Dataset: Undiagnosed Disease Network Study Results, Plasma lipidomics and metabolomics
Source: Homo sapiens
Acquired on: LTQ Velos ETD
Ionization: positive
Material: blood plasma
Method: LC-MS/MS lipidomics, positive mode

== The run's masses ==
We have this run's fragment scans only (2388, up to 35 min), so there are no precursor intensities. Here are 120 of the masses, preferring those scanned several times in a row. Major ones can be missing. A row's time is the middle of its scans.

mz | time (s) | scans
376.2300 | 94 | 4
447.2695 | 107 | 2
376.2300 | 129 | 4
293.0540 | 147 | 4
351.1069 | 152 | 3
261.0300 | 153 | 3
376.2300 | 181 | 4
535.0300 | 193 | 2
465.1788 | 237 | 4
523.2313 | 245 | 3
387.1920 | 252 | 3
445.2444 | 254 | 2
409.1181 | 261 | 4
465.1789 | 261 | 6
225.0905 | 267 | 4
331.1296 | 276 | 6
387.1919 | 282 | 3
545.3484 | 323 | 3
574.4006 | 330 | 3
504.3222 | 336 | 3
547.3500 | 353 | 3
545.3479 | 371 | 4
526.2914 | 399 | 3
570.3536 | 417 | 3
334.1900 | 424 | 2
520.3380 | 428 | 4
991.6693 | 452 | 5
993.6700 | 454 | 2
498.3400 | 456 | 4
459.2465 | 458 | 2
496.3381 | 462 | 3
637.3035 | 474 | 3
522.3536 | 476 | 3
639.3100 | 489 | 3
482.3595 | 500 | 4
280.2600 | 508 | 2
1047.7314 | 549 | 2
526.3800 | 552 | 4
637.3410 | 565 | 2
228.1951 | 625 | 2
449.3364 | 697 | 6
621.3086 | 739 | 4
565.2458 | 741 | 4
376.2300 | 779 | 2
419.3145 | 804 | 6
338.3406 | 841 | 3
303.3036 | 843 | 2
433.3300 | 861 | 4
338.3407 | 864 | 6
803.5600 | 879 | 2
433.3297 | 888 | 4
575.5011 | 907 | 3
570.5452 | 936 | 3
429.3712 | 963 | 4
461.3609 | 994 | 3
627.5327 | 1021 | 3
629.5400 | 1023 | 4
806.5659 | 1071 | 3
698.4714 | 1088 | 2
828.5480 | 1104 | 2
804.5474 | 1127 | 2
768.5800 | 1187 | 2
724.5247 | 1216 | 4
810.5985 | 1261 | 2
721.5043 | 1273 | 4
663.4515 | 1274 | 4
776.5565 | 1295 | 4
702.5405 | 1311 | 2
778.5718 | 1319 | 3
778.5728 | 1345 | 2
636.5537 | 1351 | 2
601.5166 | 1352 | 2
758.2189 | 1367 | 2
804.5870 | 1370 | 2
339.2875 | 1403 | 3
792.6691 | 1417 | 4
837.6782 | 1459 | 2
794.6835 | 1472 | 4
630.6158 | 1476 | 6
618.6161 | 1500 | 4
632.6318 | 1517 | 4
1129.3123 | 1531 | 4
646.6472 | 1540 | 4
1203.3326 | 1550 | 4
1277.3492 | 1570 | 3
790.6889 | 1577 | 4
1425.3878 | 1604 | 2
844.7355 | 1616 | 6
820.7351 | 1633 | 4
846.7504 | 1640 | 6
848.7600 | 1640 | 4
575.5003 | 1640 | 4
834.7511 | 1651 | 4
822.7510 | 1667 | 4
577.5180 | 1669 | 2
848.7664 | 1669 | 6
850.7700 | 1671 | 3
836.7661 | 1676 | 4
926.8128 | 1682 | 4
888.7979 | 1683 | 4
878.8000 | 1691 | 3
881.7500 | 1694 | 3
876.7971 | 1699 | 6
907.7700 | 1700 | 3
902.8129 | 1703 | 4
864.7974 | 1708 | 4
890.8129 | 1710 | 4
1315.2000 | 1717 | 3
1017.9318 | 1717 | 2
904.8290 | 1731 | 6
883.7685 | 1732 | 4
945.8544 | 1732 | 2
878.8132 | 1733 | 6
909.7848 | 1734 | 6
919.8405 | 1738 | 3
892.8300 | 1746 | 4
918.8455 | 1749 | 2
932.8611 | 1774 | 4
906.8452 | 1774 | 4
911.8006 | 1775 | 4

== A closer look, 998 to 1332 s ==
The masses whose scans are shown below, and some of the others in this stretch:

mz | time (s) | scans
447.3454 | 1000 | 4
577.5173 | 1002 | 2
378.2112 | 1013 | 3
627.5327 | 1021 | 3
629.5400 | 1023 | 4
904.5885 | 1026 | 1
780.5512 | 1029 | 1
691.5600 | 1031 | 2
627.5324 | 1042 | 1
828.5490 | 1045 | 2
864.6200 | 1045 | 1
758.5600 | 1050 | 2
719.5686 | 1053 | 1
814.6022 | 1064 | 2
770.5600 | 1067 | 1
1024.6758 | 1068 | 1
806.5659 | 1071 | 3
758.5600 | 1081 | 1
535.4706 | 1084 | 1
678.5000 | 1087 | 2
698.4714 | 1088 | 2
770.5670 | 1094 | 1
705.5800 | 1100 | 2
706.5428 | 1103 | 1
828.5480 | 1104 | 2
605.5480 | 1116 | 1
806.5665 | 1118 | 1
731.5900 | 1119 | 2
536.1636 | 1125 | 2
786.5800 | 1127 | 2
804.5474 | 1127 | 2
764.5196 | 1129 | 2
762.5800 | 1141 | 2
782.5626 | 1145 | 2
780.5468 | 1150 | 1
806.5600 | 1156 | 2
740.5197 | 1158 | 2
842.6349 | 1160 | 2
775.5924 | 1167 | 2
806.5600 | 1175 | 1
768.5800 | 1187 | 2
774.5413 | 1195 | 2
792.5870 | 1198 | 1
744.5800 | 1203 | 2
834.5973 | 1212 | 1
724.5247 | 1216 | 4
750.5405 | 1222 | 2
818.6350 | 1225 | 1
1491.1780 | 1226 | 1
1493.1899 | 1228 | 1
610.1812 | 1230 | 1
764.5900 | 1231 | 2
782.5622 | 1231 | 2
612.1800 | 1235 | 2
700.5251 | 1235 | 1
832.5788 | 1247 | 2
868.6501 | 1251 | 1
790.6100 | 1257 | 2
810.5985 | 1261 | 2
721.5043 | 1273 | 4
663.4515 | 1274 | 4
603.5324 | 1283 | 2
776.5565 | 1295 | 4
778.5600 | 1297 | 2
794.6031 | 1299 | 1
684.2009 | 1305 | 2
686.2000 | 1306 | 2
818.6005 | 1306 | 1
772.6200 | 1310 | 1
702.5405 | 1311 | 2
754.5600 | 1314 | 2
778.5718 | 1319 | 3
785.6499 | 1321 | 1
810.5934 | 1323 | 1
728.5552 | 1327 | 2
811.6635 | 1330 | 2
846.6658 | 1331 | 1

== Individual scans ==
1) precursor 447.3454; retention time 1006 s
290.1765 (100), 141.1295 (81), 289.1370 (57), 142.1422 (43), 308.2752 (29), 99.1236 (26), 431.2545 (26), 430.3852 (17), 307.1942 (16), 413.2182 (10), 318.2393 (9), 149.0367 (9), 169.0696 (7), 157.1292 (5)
Tentative composition C28H47O4+. A better scan would help confirm this. Some main peaks are unassigned, so the spectrum may be mixed.

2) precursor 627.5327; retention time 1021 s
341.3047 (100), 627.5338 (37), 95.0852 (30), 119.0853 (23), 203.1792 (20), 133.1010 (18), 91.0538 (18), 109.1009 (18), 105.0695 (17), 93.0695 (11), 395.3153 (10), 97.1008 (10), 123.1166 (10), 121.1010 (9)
Tentative composition C41H71O4+.
Fragment ions:
m/z 627.5338 precursor
m/z 395.3153 C24H43O4+
m/z 341.3047 C21H41O3+
m/z 203.1792 C15H23+
m/z 133.1010 C10H13+
m/z 123.1166 C9H15+
m/z 121.1010 C9H13+
m/z 119.0853 C9H11+
m/z 109.1009 C8H13+
m/z 105.0695 C8H9+
m/z 97.1008 C7H13+
m/z 95.0852 C7H11+
m/z 93.0695 C7H9+
m/z 91.0538 C7H7+

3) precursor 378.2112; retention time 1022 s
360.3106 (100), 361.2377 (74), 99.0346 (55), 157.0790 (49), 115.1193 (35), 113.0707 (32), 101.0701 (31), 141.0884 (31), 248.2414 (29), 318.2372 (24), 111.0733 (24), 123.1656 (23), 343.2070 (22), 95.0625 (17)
Small ions: 113.0707 C5H9N2O+, 101.0701 C4H9N2O+.

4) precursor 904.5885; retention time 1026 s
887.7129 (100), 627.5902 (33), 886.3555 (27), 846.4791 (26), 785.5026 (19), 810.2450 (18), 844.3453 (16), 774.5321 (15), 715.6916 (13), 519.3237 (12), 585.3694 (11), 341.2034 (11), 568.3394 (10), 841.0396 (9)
Tentative composition C47H87NO13P+. A better scan would help confirm this.

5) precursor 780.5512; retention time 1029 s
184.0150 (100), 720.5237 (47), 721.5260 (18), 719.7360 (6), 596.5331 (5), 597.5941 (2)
Probably PC 36:5, C44H78NO8P, as [M+H]+. A better scan would help confirm this. (p = 0.79).
Fragment ions:
m/z 184.0150 C7H7NO3P+

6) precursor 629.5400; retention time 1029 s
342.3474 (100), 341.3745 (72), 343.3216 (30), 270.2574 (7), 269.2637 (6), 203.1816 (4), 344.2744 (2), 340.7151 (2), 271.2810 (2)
Tentative composition C41H71O4+. The selected precursor is its M+2 isotope peak.

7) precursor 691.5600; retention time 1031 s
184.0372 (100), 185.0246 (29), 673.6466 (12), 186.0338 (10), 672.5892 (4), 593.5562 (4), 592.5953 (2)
Likely inorganic or metal-containing ion. A better scan would help confirm this. (p = 0.77)

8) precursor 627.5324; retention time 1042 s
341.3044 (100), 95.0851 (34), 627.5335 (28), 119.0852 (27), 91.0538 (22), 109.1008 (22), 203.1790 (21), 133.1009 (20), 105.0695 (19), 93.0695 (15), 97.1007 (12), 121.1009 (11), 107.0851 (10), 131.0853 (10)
Tentative composition C41H71O4+.
Fragment ions:
m/z 627.5335 precursor
m/z 341.3044 C21H41O3+
m/z 203.1790 C15H23+
m/z 133.1009 C10H13+
m/z 131.0853 C10H11+
m/z 121.1009 C9H13+
m/z 119.0852 C9H11+
m/z 109.1008 C8H13+
m/z 107.0851 C8H11+
m/z 105.0695 C8H9+
m/z 97.1007 C7H13+
m/z 95.0851 C7H11+
m/z 93.0695 C7H9+
m/z 91.0538 C7H7+

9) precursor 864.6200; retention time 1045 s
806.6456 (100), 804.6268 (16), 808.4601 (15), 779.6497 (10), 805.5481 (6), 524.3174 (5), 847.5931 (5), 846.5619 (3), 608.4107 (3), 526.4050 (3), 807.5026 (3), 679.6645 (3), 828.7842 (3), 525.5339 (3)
Tentative composition C46H90NO11S+. A better scan would help confirm this. (p = 0.71).
Fragment ions:
m/z 847.5931 C46H87O11S+ (loss of NH3)
m/z 805.5481 C43H81O11S+ (loss of C3H9N)

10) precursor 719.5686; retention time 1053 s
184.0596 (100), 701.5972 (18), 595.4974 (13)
Tentatively the lipid SM 34:1;O3 (C39H79N2O7P, [M+H]+). A better scan would help confirm this. (p = 0.69).
Fragment ions:
m/z 184.0596 C8H10NO4+

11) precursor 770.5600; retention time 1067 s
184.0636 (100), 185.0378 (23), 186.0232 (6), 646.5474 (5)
Tentative composition C43H79NO8P+. The selected precursor is its M+2 isotope peak. (p = 0.51)

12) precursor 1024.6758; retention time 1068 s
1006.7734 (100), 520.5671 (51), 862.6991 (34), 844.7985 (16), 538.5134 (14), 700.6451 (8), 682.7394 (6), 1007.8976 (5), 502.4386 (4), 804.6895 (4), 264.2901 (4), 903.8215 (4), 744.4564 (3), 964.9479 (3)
Tentative composition C52H98NO18+. A better scan would help confirm this. Some main peaks are unassigned, so the spectrum may be mixed.

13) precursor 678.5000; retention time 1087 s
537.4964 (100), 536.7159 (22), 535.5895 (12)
Tentative composition C44H69ClNO2+. A better scan would help confirm this. Some main peaks are unassigned, so the spectrum may be mixed.

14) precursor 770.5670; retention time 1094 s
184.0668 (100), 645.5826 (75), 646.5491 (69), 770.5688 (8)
Tentative composition C43H81NO8P+. (p = 0.82). Likely class: Glycerophospholipids.
Fragment ions:
m/z 770.5688 precursor
m/z 646.5491 C37H77NO5P+
m/z 645.5826 C42H77O4+

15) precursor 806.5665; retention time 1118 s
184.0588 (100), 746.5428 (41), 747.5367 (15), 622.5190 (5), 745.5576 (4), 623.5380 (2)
Tentative composition C46H81NO8P+.

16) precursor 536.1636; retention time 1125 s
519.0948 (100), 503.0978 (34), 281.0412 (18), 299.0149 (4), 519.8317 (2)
Likely siloxane background ion. A better scan would help confirm this. (p = 0.93)

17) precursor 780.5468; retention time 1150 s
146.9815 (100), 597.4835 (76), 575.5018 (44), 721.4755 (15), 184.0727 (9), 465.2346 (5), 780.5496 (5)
Ion C42H80NNaO8P+, likely [M+Na]+ of C42H80NO8P; structure open. (p = 0.83). Likely class: Glycerophospholipids.
Fragment ions:
m/z 780.5496 precursor
m/z 721.4755 C39H71NaO8P+ (loss of C3H9N)
m/z 465.2346 C23H39NaO6P+
m/z 146.9815 C2H5NaO4P+

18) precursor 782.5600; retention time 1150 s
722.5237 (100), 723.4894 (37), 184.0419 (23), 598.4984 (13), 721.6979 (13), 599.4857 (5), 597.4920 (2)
Tentative composition C42H82NNaO8P+. A better scan would help confirm this.

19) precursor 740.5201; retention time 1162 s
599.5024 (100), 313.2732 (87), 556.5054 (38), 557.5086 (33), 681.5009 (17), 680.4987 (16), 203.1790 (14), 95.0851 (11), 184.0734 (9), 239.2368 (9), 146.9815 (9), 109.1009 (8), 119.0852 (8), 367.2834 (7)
Ion formula C41H75NO8P+; adduct and structure open. (p = 1.00). Likely class: Glycerophospholipids.
Fragment ions:
m/z 680.4987 C39H71NO6P+ (loss of C2H4O2)
m/z 599.5024 C39H67O4+
m/z 556.5054 C37H66NO2+
m/z 367.2834 C22H39O4+
m/z 313.2732 C19H37O3+
m/z 239.2368 C16H31O+
m/z 203.1790 C15H23+
m/z 184.0734 C5H15NO4P+
m/z 119.0852 C9H11+
m/z 109.1009 C8H13+
m/z 95.0851 C7H11+

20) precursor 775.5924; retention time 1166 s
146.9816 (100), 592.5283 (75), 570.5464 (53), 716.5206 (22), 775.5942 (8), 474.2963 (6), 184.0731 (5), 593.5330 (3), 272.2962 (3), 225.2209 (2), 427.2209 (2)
Tentative composition C42H84N2O8P+. A better scan would help confirm this. (p = 0.75).
Fragment ions:
m/z 775.5942 precursor
m/z 716.5206 C39H75NO8P+ (loss of C3H9N)
m/z 592.5283 C37H70NO4+
m/z 474.2963 C24H45NO6P+
m/z 184.0731 C5H15NO4P+

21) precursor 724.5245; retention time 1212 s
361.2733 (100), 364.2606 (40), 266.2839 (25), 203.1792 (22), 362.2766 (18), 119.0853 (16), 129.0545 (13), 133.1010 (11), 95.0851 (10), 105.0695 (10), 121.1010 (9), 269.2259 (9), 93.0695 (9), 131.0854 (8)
Ion formula C41H75NO7P+; adduct and structure open. (p = 1.00). Likely class: Glycerophospholipids.
Fragment ions:
m/z 364.2606 C18H39NO4P+
m/z 361.2733 C23H37O3+
m/z 269.2259 C20H29+
m/z 266.2839 C18H36N+
m/z 203.1792 C15H23+
m/z 133.1010 C10H13+
m/z 131.0854 C10H11+
m/z 129.0545 C6H9O3+
m/z 121.1010 C9H13+
m/z 119.0853 C9H11+
m/z 105.0695 C8H9+
m/z 95.0851 C7H11+
m/z 93.0695 C7H9+

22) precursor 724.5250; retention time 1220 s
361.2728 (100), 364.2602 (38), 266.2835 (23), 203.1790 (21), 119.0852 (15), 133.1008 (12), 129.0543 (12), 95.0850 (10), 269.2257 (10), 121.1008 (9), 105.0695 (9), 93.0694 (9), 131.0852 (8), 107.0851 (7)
Ion formula C41H75NO7P+; adduct and structure open. (p = 1.00). Likely class: Glycerophospholipids.
Fragment ions:
m/z 364.2602 C18H39NO4P+
m/z 361.2728 C23H37O3+
m/z 269.2257 C20H29+
m/z 266.2835 C18H36N+
m/z 203.1790 C15H23+
m/z 133.1008 C10H13+
m/z 131.0852 C10H11+
m/z 129.0543 C6H9O3+
m/z 121.1008 C9H13+
m/z 119.0852 C9H11+
m/z 107.0851 C8H11+
m/z 105.0695 C8H9+
m/z 95.0850 C7H11+
m/z 93.0694 C7H9+

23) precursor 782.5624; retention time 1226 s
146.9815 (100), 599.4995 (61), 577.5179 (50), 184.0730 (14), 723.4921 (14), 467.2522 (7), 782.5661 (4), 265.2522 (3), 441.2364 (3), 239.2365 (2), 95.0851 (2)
[M+Na]+ of PC 34:1, C42H82NO8P. (p = 0.97).
Fragment ions:
m/z 782.5661 precursor
m/z 723.4921 C39H73NaO8P+ (loss of C3H9N)
m/z 577.5179 C37H69O4+
m/z 467.2522 C23H41NaO6P+
m/z 146.9815 C2H5NaO4P+

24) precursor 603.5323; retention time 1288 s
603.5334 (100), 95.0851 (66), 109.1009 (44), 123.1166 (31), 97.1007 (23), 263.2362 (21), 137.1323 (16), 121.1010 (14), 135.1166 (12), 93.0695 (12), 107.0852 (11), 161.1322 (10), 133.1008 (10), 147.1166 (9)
Ion C39H71O4+, likely [M+H-H2O]+ of C39H72O5; structure open. (p = 0.92). Likely class: Glycerolipids.
Fragment ions:
m/z 603.5334 precursor
m/z 263.2362 C18H31O+
m/z 161.1322 C12H17+
m/z 147.1166 C11H15+
m/z 137.1323 C10H17+
m/z 135.1166 C10H15+
m/z 133.1008 C10H13+
m/z 123.1166 C9H15+
m/z 121.1010 C9H13+
m/z 109.1009 C8H13+
m/z 107.0852 C8H11+
m/z 97.1007 C7H13+
m/z 95.0851 C7H11+
m/z 93.0695 C7H9+

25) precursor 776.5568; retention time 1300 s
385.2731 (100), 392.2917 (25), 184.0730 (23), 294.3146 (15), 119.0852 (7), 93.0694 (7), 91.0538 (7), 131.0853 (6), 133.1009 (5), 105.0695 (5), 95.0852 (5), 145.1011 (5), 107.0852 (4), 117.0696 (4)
Ion formula C45H79NO7P+; adduct and structure open. (p = 1.00). Likely class: Glycerophospholipids.
Fragment ions:
m/z 392.2917 C20H43NO4P+
m/z 385.2731 C25H37O3+
m/z 294.3146 C20H40N+
m/z 184.0730 C5H15NO4P+
m/z 145.1011 C11H13+
m/z 133.1009 C10H13+
m/z 131.0853 C10H11+
m/z 119.0852 C9H11+
m/z 117.0696 C9H9+
m/z 107.0852 C8H11+
m/z 105.0695 C8H9+
m/z 95.0852 C7H11+
m/z 93.0694 C7H9+
m/z 91.0538 C7H7+

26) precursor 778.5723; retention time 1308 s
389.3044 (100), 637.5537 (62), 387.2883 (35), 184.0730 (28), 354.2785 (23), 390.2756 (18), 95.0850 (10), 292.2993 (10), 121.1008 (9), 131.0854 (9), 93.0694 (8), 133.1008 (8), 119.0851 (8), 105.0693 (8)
Ion formula C45H81NO7P+; adduct and structure open. (p = 1.00). Likely class: Glycerophospholipids.
Fragment ions:
m/z 637.5537 C43H73O3+
m/z 390.2756 C20H41NO4P+
m/z 389.3044 C25H41O3+
m/z 387.2883 C25H39O3+
m/z 354.2785 C24H36NO+
m/z 292.2993 C20H38N+
m/z 184.0730 C5H15NO4P+
m/z 133.1008 C10H13+
m/z 131.0854 C10H11+
m/z 121.1008 C9H13+
m/z 119.0851 C9H11+
m/z 105.0693 C8H9+
m/z 95.0850 C7H11+
m/z 93.0694 C7H9+

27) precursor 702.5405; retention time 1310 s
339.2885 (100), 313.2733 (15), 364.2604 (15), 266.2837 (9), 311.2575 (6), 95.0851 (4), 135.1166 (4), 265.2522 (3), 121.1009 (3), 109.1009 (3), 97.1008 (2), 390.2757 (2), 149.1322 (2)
Ion C39H77NO7P+, likely [M+H]+ of C39H76NO7P; structure open. (p = 0.99). Likely class: Glycerophospholipids.
Fragment ions:
m/z 364.2604 C18H39NO4P+
m/z 339.2885 C21H39O3+
m/z 313.2733 C19H37O3+
m/z 311.2575 C19H35O3+
m/z 266.2837 C18H36N+

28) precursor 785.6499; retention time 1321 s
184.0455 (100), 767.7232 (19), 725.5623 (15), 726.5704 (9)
Ion formula C45H90N2O6P+; adduct and structure open. A better scan would help confirm this. Some main peaks are unassigned, so the spectrum may be mixed.

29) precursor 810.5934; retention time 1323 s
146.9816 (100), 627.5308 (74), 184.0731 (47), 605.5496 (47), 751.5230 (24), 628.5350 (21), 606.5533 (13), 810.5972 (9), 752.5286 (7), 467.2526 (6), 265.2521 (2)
Ion formula C44H86NNaO8P+; adduct and structure open. A better scan would help confirm this. (p = 0.92).
Fragment ions:
m/z 810.5972 precursor
m/z 751.5230 C41H77NaO8P+ (loss of C3H9N)
m/z 605.5496 C39H73O4+
m/z 467.2526 C23H41NaO6P+
m/z 146.9816 C2H5NaO4P+

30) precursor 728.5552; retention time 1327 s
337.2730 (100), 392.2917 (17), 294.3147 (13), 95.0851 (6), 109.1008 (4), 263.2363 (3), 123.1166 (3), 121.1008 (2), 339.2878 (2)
Ion formula C41H79NO7P+; adduct and structure open. (p = 1.00). Likely class: Glycerophospholipids.
Fragment ions:
m/z 392.2917 C20H43NO4P+
m/z 337.2730 C21H37O3+
m/z 294.3147 C20H40N+
m/z 109.1008 C8H13+
m/z 95.0851 C7H11+

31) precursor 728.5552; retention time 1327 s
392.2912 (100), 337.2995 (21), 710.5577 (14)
Ion C41H79NO7P+, likely [M+H]+ of C41H78NO7P; structure open. (p = 0.84). Likely class: Glycerophospholipids.
Fragment ions:
m/z 392.2912 C20H43NO4P+

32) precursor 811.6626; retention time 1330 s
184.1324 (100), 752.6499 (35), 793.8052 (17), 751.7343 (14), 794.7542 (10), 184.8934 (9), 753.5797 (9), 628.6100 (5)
Probably SM 42:3;O2, C47H91N2O6P, as [M+H]+. A better scan would help confirm this. (p = 0.74).
Fragment ions:
m/z 184.1324 C10H18NO2+

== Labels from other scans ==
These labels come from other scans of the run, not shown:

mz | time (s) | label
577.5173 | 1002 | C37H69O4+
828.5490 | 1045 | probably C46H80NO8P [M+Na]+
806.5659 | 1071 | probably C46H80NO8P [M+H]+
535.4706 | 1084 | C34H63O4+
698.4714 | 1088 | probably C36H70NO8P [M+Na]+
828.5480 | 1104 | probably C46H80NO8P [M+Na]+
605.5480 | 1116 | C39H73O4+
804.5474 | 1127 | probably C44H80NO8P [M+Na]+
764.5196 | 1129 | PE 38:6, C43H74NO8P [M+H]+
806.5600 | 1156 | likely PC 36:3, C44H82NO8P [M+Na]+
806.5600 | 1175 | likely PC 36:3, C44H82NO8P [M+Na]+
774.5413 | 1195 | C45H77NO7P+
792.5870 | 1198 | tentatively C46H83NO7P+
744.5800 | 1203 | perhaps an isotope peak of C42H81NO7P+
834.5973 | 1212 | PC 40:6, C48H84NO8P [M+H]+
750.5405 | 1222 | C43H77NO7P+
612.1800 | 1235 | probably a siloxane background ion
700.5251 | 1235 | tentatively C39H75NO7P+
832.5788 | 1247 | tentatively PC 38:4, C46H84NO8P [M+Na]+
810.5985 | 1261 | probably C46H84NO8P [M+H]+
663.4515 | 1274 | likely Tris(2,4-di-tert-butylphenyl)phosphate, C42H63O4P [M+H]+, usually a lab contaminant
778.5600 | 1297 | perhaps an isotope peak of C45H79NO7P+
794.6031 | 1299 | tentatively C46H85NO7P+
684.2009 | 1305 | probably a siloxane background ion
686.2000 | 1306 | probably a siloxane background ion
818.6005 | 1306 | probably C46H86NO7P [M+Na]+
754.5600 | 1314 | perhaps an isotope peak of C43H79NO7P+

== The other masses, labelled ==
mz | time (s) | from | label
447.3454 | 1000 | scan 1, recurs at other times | tentatively C28H47O4+ (the spectrum may be mixed) (perhaps background, or a peak's tail)
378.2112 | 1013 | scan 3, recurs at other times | not assigned (perhaps background, or a peak's tail)
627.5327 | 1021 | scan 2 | tentatively C41H71O4+
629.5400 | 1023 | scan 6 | perhaps an isotope peak of C41H71O4+
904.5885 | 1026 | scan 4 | tentatively C47H87NO13P+
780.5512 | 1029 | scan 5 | likely PC 36:5, C44H78NO8P [M+H]+
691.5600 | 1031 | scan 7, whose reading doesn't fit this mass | not assigned
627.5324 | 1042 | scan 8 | tentatively C41H71O4+
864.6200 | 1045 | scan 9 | tentatively C46H90NO11S+
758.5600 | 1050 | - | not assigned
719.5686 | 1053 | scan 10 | tentatively SM 34:1;O3, C39H79N2O7P [M+H]+
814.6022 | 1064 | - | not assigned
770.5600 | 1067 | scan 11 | perhaps an isotope peak of C43H79NO8P+
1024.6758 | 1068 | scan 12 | tentatively C52H98NO18+ (the spectrum may be mixed)
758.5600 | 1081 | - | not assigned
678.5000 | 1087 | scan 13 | tentatively C44H69ClNO2+ (the spectrum may be mixed)
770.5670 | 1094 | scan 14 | tentatively C43H81NO8P+
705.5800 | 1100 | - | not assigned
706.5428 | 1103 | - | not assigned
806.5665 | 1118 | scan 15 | tentatively C46H81NO8P+
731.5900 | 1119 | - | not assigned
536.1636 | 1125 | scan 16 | probably a siloxane background ion
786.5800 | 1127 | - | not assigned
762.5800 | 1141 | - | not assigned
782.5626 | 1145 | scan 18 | tentatively C42H82NNaO8P+
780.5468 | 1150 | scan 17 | probably C42H80NO8P [M+Na]+
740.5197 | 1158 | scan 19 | C41H75NO8P+
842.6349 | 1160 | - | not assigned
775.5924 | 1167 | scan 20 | tentatively C42H84N2O8P+
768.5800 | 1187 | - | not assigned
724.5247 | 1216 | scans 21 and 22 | C41H75NO7P+
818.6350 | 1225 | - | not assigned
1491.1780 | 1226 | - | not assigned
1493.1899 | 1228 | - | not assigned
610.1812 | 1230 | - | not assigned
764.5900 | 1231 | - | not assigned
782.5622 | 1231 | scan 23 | PC 34:1, C42H82NO8P [M+Na]+
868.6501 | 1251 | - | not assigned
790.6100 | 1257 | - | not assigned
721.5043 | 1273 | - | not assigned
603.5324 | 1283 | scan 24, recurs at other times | probably C39H72O5 [M+H-H2O]+ (perhaps background, or a peak's tail)
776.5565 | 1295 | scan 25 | C45H79NO7P+
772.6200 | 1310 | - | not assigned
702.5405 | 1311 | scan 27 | probably C39H76NO7P [M+H]+
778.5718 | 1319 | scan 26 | C45H81NO7P+
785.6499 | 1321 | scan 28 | probably C45H90N2O6P+ (the spectrum may be mixed)
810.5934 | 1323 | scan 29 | probably C44H86NNaO8P+
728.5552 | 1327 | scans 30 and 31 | probably C41H78NO7P [M+H]+
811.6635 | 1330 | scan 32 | likely SM 42:3;O2, C47H91N2O6P [M+H]+
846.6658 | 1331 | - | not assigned